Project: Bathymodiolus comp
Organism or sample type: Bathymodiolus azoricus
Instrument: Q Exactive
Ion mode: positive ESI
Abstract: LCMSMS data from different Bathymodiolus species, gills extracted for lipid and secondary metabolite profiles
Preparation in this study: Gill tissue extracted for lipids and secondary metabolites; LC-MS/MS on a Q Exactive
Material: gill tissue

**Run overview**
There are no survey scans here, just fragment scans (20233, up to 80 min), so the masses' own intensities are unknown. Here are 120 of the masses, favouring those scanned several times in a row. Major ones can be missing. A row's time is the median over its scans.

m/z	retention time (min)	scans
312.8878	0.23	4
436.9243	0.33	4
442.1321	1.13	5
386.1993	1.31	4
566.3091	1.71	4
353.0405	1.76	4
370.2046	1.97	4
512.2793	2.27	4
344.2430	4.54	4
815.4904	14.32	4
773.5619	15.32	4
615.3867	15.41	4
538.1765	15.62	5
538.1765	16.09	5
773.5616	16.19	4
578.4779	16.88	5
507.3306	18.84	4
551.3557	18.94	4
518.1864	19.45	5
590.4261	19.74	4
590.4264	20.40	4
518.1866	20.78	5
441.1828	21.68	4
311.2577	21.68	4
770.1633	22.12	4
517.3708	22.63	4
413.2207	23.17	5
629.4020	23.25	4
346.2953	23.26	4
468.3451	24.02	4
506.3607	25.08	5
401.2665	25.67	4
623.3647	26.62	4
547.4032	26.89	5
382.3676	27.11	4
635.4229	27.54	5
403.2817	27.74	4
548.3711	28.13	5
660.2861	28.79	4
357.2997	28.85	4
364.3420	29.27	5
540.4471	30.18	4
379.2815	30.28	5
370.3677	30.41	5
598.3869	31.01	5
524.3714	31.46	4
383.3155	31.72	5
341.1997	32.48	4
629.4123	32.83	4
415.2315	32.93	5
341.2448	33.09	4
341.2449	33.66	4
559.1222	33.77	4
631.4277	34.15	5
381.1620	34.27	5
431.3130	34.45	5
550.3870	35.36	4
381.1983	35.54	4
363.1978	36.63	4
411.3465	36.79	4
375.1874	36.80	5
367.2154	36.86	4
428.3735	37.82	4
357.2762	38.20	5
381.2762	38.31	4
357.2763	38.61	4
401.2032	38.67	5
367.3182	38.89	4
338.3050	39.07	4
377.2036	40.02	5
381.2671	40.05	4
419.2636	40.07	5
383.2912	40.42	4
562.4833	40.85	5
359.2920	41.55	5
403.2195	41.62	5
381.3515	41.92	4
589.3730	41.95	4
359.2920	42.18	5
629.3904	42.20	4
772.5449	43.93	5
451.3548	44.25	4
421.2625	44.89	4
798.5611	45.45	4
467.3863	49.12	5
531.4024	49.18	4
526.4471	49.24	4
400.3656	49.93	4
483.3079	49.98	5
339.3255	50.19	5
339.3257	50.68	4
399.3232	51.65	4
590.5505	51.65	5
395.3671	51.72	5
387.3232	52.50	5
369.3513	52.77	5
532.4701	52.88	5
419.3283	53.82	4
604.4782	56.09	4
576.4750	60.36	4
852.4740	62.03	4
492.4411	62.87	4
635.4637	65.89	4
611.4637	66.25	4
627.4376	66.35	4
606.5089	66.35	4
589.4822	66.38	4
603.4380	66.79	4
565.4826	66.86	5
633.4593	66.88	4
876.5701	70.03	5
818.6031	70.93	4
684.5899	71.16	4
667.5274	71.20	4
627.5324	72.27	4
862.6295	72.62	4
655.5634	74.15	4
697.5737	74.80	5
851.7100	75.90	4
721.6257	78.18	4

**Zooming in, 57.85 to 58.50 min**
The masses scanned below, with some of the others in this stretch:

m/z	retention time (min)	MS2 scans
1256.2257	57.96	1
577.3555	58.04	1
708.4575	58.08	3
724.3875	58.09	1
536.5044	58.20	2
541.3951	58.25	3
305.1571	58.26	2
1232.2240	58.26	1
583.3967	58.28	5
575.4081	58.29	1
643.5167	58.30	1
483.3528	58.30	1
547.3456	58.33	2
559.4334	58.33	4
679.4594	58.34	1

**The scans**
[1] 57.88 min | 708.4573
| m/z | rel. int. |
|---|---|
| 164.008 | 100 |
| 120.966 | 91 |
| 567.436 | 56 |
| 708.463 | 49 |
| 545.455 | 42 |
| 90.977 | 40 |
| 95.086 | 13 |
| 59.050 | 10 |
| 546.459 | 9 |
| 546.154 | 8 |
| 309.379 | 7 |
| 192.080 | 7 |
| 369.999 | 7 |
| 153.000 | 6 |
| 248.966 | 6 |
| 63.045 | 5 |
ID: Ion formula probably C37H68NNaO8P+. This ion alone may not settle the call.

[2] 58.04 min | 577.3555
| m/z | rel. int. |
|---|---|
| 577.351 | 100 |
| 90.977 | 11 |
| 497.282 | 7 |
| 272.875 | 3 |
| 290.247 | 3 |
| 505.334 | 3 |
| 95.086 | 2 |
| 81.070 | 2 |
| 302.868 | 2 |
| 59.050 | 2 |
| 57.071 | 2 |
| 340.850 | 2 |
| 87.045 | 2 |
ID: Small ions: 95.086 C7H11+, 87.045 C4H7O2+, 81.070 C6H9+, 59.050 C3H7O+.

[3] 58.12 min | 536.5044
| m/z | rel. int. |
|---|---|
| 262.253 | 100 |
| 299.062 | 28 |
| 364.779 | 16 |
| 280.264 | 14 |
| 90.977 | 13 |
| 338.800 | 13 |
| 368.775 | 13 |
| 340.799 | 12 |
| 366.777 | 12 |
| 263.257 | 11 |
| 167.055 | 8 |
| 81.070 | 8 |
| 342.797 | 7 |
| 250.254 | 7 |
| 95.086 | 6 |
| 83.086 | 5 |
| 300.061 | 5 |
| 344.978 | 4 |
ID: Likely formula C34H65NO3 ([M+H]+, ion C34H66NO3+). Some main peaks are unassigned, so the spectrum may be mixed.

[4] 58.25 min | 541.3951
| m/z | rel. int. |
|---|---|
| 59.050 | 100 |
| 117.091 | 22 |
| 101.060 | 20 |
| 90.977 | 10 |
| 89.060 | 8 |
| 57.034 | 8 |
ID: Likely PPG (9), CC(O)COC(C)COC(C)COC(C)COC(C)COC(C)COC(C)COC(C)COC(C)CO or a close isomer (C27H56O10, [M+H]+). Estimated probability 0.80. Class: Organooxygen compounds.
Ranked candidates for C27H56O10 [M+H]+:
- PPG (9), CC(O)COC(C)COC(C)COC(C)COC(C)COC(C)COC(C)COC(C)COC(C)CO, p=0.36
- something else, p=0.64
Peak formulas, by exact mass:
- 117.091 = C6H13O2+
- 101.060 = C5H9O2+
- 89.060 = C4H9O2+
- 59.050 = C3H7O+
- 57.034 = C3H5O+

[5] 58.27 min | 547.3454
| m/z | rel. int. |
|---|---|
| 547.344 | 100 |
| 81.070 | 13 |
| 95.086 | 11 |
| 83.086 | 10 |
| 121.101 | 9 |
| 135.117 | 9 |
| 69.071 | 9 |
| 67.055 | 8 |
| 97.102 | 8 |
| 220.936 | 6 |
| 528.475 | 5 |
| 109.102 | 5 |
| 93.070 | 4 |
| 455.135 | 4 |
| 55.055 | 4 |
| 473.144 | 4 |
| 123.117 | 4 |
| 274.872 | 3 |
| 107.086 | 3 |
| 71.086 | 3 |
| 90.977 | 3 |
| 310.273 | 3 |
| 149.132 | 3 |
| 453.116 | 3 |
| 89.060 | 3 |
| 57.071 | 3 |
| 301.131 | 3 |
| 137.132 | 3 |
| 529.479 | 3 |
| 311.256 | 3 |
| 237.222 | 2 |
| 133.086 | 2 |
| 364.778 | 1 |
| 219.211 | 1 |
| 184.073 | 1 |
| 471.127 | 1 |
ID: Small ions: 137.132 C10H17+, 135.117 C10H15+, 123.117 C9H15+, 121.101 C9H13+, 109.102 C8H13+, 107.086 C8H11+, 97.102 C7H13+, 95.086 C7H11+, 93.070 C7H9+, 89.060 C4H9O2+, 83.086 C6H11+, 81.070 C6H9+, 71.086 C5H11+, 69.071 C5H9+, 67.055 C5H7+, 57.071 C4H9+, 55.055 C4H7+.

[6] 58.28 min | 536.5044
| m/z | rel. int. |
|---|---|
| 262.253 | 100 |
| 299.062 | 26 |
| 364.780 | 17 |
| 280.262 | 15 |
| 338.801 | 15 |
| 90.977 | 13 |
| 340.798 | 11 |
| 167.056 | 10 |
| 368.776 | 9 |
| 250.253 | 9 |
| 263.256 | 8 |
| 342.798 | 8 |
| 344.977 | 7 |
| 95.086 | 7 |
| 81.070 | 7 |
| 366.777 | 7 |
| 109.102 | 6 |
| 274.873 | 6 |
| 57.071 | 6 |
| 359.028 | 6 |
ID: Likely formula C34H65NO3 ([M+H]+, ion C34H66NO3+).

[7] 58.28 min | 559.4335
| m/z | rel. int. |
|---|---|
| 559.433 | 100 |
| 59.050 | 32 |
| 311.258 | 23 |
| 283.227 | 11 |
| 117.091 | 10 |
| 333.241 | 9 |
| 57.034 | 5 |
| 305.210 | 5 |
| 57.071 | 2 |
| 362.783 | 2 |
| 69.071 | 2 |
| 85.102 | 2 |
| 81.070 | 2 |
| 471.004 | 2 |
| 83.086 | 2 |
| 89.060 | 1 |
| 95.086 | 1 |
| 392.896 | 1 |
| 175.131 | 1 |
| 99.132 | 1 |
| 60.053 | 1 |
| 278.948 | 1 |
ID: Likely formula C33H60O5 ([M+Na]+, ion C33H60NaO5+). Estimated probability 0.94.
Peak formulas, by exact mass:
- 559.433 = C33H60NaO5+ precursor
- 333.241 = C19H34NaO3+
- 311.258 = C19H35O3+
- 305.210 = C17H30NaO3+
- 283.227 = C17H31O3+
- 117.091 = C6H13O2+
- 95.086 = C7H11+
- 85.102 = C6H13+
- 83.086 = C6H11+
- 81.070 = C6H9+
- 69.071 = C5H9+
- 59.050 = C3H7O+
- 57.071 = C4H9+
- 57.034 = C3H5O+

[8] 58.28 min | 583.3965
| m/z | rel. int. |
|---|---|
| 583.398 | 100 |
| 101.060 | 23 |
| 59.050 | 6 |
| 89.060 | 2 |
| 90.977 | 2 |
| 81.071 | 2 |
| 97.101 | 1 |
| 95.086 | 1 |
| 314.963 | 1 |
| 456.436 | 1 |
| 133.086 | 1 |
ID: Candidate ion formulas, none certain: C29H60O9P+, score 0.70; C34H56NaO6+, score 0.19. Top candidate: [M+H]+ of C29H59O9P. If C29H60O9P+: peaks explained: 133.086 C6H13O3+, 101.060 C5H9O2+, 97.101 C7H13+, 95.086 C7H11+, 89.060 C4H9O2+, 81.071 C6H9+, 59.050 C3H7O+.

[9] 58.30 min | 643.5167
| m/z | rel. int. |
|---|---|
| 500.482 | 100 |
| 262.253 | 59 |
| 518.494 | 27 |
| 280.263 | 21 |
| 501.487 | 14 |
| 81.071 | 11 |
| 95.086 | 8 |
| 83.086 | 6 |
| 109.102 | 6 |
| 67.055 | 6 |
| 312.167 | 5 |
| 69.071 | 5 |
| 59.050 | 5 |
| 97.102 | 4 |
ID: Tentatively CCCCCCCCCC=CCCC=CC(O)C(COP(=O)(O)CCN)NC(=O)CCCCCCCCCCCCCCC or a related isomer (C36H71N2O5P, [M+H]+). Estimated probability 0.52. Class: Sphingolipids.
Ranked candidates for C36H71N2O5P [M+H]+:
- CCCCCCCCCC=CCCC=CC(O)C(COP(=O)(O)CCN)NC(=O)CCCCCCCCCCCCCCC, p=0.28
- something else, p=0.72
Peak formulas, by exact mass:
- 518.494 = C34H64NO2+
- 500.482 = C34H62NO+
- 262.253 = C18H32N+
- 109.102 = C8H13+
- 97.102 = C7H13+
- 95.086 = C7H11+
- 83.086 = C6H11+
- 81.071 = C6H9+
- 69.071 = C5H9+
- 67.055 = C5H7+
- 59.050 = C3H7O+

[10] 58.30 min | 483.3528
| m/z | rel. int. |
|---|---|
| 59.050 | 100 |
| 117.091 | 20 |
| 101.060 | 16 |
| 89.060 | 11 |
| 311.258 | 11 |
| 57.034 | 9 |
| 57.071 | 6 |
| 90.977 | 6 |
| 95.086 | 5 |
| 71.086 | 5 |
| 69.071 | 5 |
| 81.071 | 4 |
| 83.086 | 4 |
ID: Likely PPG (8), CC(O)COC(C)COC(C)COC(C)COC(C)COC(C)COC(C)COC(C)CO or a close isomer (C24H50O9, [M+H]+). Estimated probability 0.84. Class: Organooxygen compounds.
Ranked candidates for C24H50O9 [M+H]+:
- PPG (8), CC(O)COC(C)COC(C)COC(C)COC(C)COC(C)COC(C)COC(C)CO, p=0.12
- CC(O)COC(C)COC(C)COC(C)COCC(C)OCC(C)OCC(C)OCC(C)O, p=0.08
- something else, p=0.80
Peak formulas, by exact mass:
- 117.091 = C6H13O2+
- 101.060 = C5H9O2+
- 95.086 = C7H11+
- 89.060 = C4H9O2+
- 83.086 = C6H11+
- 81.071 = C6H9+
- 71.086 = C5H11+
- 69.071 = C5H9+
- 59.050 = C3H7O+
- 57.071 = C4H9+
- 57.034 = C3H5O+

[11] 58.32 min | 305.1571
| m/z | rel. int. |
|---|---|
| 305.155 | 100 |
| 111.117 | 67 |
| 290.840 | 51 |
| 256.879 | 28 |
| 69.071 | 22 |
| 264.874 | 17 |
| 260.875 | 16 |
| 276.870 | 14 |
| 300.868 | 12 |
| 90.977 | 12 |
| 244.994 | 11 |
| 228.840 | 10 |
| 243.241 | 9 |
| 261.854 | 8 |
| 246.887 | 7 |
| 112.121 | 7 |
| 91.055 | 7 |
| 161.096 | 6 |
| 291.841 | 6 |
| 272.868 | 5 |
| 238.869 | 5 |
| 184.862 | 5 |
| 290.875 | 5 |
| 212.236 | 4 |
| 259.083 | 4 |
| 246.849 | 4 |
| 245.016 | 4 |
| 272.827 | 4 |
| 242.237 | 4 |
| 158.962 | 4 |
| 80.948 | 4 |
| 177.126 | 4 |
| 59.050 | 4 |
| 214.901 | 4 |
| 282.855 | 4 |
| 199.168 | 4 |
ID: Small ions: 111.117 C8H15+, 91.055 C7H7+, 69.071 C5H9+, 59.050 C3H7O+.

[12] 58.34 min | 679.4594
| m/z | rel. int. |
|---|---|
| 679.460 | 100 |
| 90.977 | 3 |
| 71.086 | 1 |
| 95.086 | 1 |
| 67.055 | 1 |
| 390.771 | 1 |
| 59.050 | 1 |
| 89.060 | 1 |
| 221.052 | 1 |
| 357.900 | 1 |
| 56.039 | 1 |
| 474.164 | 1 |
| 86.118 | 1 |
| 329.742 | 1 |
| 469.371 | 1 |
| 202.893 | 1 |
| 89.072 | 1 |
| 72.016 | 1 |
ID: Composition C33H68NaO12+; not identified further. This ion alone may not settle the call.

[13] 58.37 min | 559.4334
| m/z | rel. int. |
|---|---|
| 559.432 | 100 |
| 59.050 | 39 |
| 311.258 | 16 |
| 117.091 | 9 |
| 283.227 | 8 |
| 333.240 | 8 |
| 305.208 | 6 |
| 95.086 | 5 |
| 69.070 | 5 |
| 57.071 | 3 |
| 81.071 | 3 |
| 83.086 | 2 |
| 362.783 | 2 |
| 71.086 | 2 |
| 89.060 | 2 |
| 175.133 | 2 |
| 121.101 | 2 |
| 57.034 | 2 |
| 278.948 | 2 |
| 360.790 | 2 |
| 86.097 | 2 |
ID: Ion formula probably C33H60NaO5+.
Peak formulas, by exact mass:
- 559.432 = C33H60NaO5+ precursor
- 333.240 = C19H34NaO3+
- 311.258 = C19H35O3+
- 283.227 = C17H31O3+
- 175.133 = C9H19O3+
- 121.101 = C9H13+
- 117.091 = C6H13O2+
- 95.086 = C7H11+
- 83.086 = C6H11+
- 81.071 = C6H9+
- 71.086 = C5H11+
- 69.070 = C5H9+
- 59.050 = C3H7O+
- 57.071 = C4H9+
- 57.034 = C3H5O+

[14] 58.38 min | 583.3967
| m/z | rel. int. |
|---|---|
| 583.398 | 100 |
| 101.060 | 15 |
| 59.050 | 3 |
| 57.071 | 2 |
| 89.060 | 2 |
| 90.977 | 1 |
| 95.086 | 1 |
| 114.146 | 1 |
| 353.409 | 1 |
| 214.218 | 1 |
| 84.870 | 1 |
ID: Small ions: 101.060 C5H9O2+, 95.086 C7H11+, 89.060 C4H9O2+.

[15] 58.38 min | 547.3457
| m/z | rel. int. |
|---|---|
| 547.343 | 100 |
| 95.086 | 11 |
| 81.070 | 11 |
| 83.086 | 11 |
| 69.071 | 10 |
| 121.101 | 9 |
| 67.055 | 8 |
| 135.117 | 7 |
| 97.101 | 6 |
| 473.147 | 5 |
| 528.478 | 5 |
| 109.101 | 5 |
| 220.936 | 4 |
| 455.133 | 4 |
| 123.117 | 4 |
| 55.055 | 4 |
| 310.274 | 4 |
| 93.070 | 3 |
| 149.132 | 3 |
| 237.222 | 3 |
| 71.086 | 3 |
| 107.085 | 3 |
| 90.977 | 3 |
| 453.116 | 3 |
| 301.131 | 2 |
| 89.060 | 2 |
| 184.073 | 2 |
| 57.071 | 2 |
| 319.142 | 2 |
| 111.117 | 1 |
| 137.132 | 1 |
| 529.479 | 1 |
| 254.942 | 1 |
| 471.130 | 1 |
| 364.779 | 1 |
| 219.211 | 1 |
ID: Small ions: 137.132 C10H17+, 135.117 C10H15+, 123.117 C9H15+, 121.101 C9H13+, 111.117 C8H15+, 109.101 C8H13+, 107.085 C8H11+, 97.101 C7H13+, 95.086 C7H11+, 93.070 C7H9+, 89.060 C4H9O2+, 83.086 C6H11+, 81.070 C6H9+, 71.086 C5H11+, 69.071 C5H9+, 67.055 C5H7+, 55.055 C4H7+.

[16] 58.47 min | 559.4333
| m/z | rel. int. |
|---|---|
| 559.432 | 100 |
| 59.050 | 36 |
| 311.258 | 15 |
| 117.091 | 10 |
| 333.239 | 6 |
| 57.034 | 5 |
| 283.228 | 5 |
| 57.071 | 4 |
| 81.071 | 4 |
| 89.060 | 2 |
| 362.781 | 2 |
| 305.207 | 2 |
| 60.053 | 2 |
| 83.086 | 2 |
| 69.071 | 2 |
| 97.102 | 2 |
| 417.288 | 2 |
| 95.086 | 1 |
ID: Ion formula probably C33H60NaO5+.
Peak formulas, by exact mass:
- 559.432 = C33H60NaO5+ precursor
- 311.258 = C19H35O3+
- 283.228 = C17H31O3+
- 117.091 = C6H13O2+
- 97.102 = C7H13+
- 95.086 = C7H11+
- 83.086 = C6H11+
- 81.071 = C6H9+
- 69.071 = C5H9+
- 59.050 = C3H7O+
- 57.071 = C4H9+
- 57.034 = C3H5O+

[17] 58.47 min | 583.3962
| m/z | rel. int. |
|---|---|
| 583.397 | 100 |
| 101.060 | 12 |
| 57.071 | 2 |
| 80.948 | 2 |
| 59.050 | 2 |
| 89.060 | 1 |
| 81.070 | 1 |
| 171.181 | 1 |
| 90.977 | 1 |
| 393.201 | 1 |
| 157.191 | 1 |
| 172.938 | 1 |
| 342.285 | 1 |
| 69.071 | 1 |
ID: Small ions: 101.060 C5H9O2+, 89.060 C4H9O2+, 81.070 C6H9+, 69.071 C5H9+, 59.050 C3H7O+, 57.071 C4H9+.

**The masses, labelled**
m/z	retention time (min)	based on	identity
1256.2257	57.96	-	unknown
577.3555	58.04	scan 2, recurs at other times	unknown (perhaps background, or a peak's tail)
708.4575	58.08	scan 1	tentatively C37H68NNaO8P+
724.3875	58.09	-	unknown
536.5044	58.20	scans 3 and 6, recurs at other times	probably C34H65NO3 [M+H]+ (the spectrum may be mixed) (perhaps background, or a peak's tail)
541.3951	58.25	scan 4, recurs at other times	likely PPG (9) or an isomer, C27H56O10 [M+H]+, usually a lab contaminant (perhaps background, or a peak's tail)
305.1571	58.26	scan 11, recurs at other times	unknown (perhaps background, or a peak's tail)
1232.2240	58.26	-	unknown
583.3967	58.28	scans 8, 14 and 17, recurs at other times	unknown (perhaps background, or a peak's tail)
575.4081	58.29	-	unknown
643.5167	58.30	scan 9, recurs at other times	tentatively CCCCCCCCCC=CCCC=CC(O)C(COP(=O)(O)CCN)NC(=O)CCCCCCCCCCCCCCC or an isomer, C36H71N2O5P [M+H]+ (perhaps background, or a peak's tail)
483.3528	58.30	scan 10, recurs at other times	likely PPG (8) or an isomer, C24H50O9 [M+H]+, usually a lab contaminant (perhaps background, or a peak's tail)
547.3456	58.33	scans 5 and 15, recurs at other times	unknown (perhaps background, or a peak's tail)
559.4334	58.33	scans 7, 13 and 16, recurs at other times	probably C33H60O5 [M+Na]+ (perhaps background, or a peak's tail)
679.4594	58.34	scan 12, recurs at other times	probably C33H68NaO12+ (perhaps background, or a peak's tail)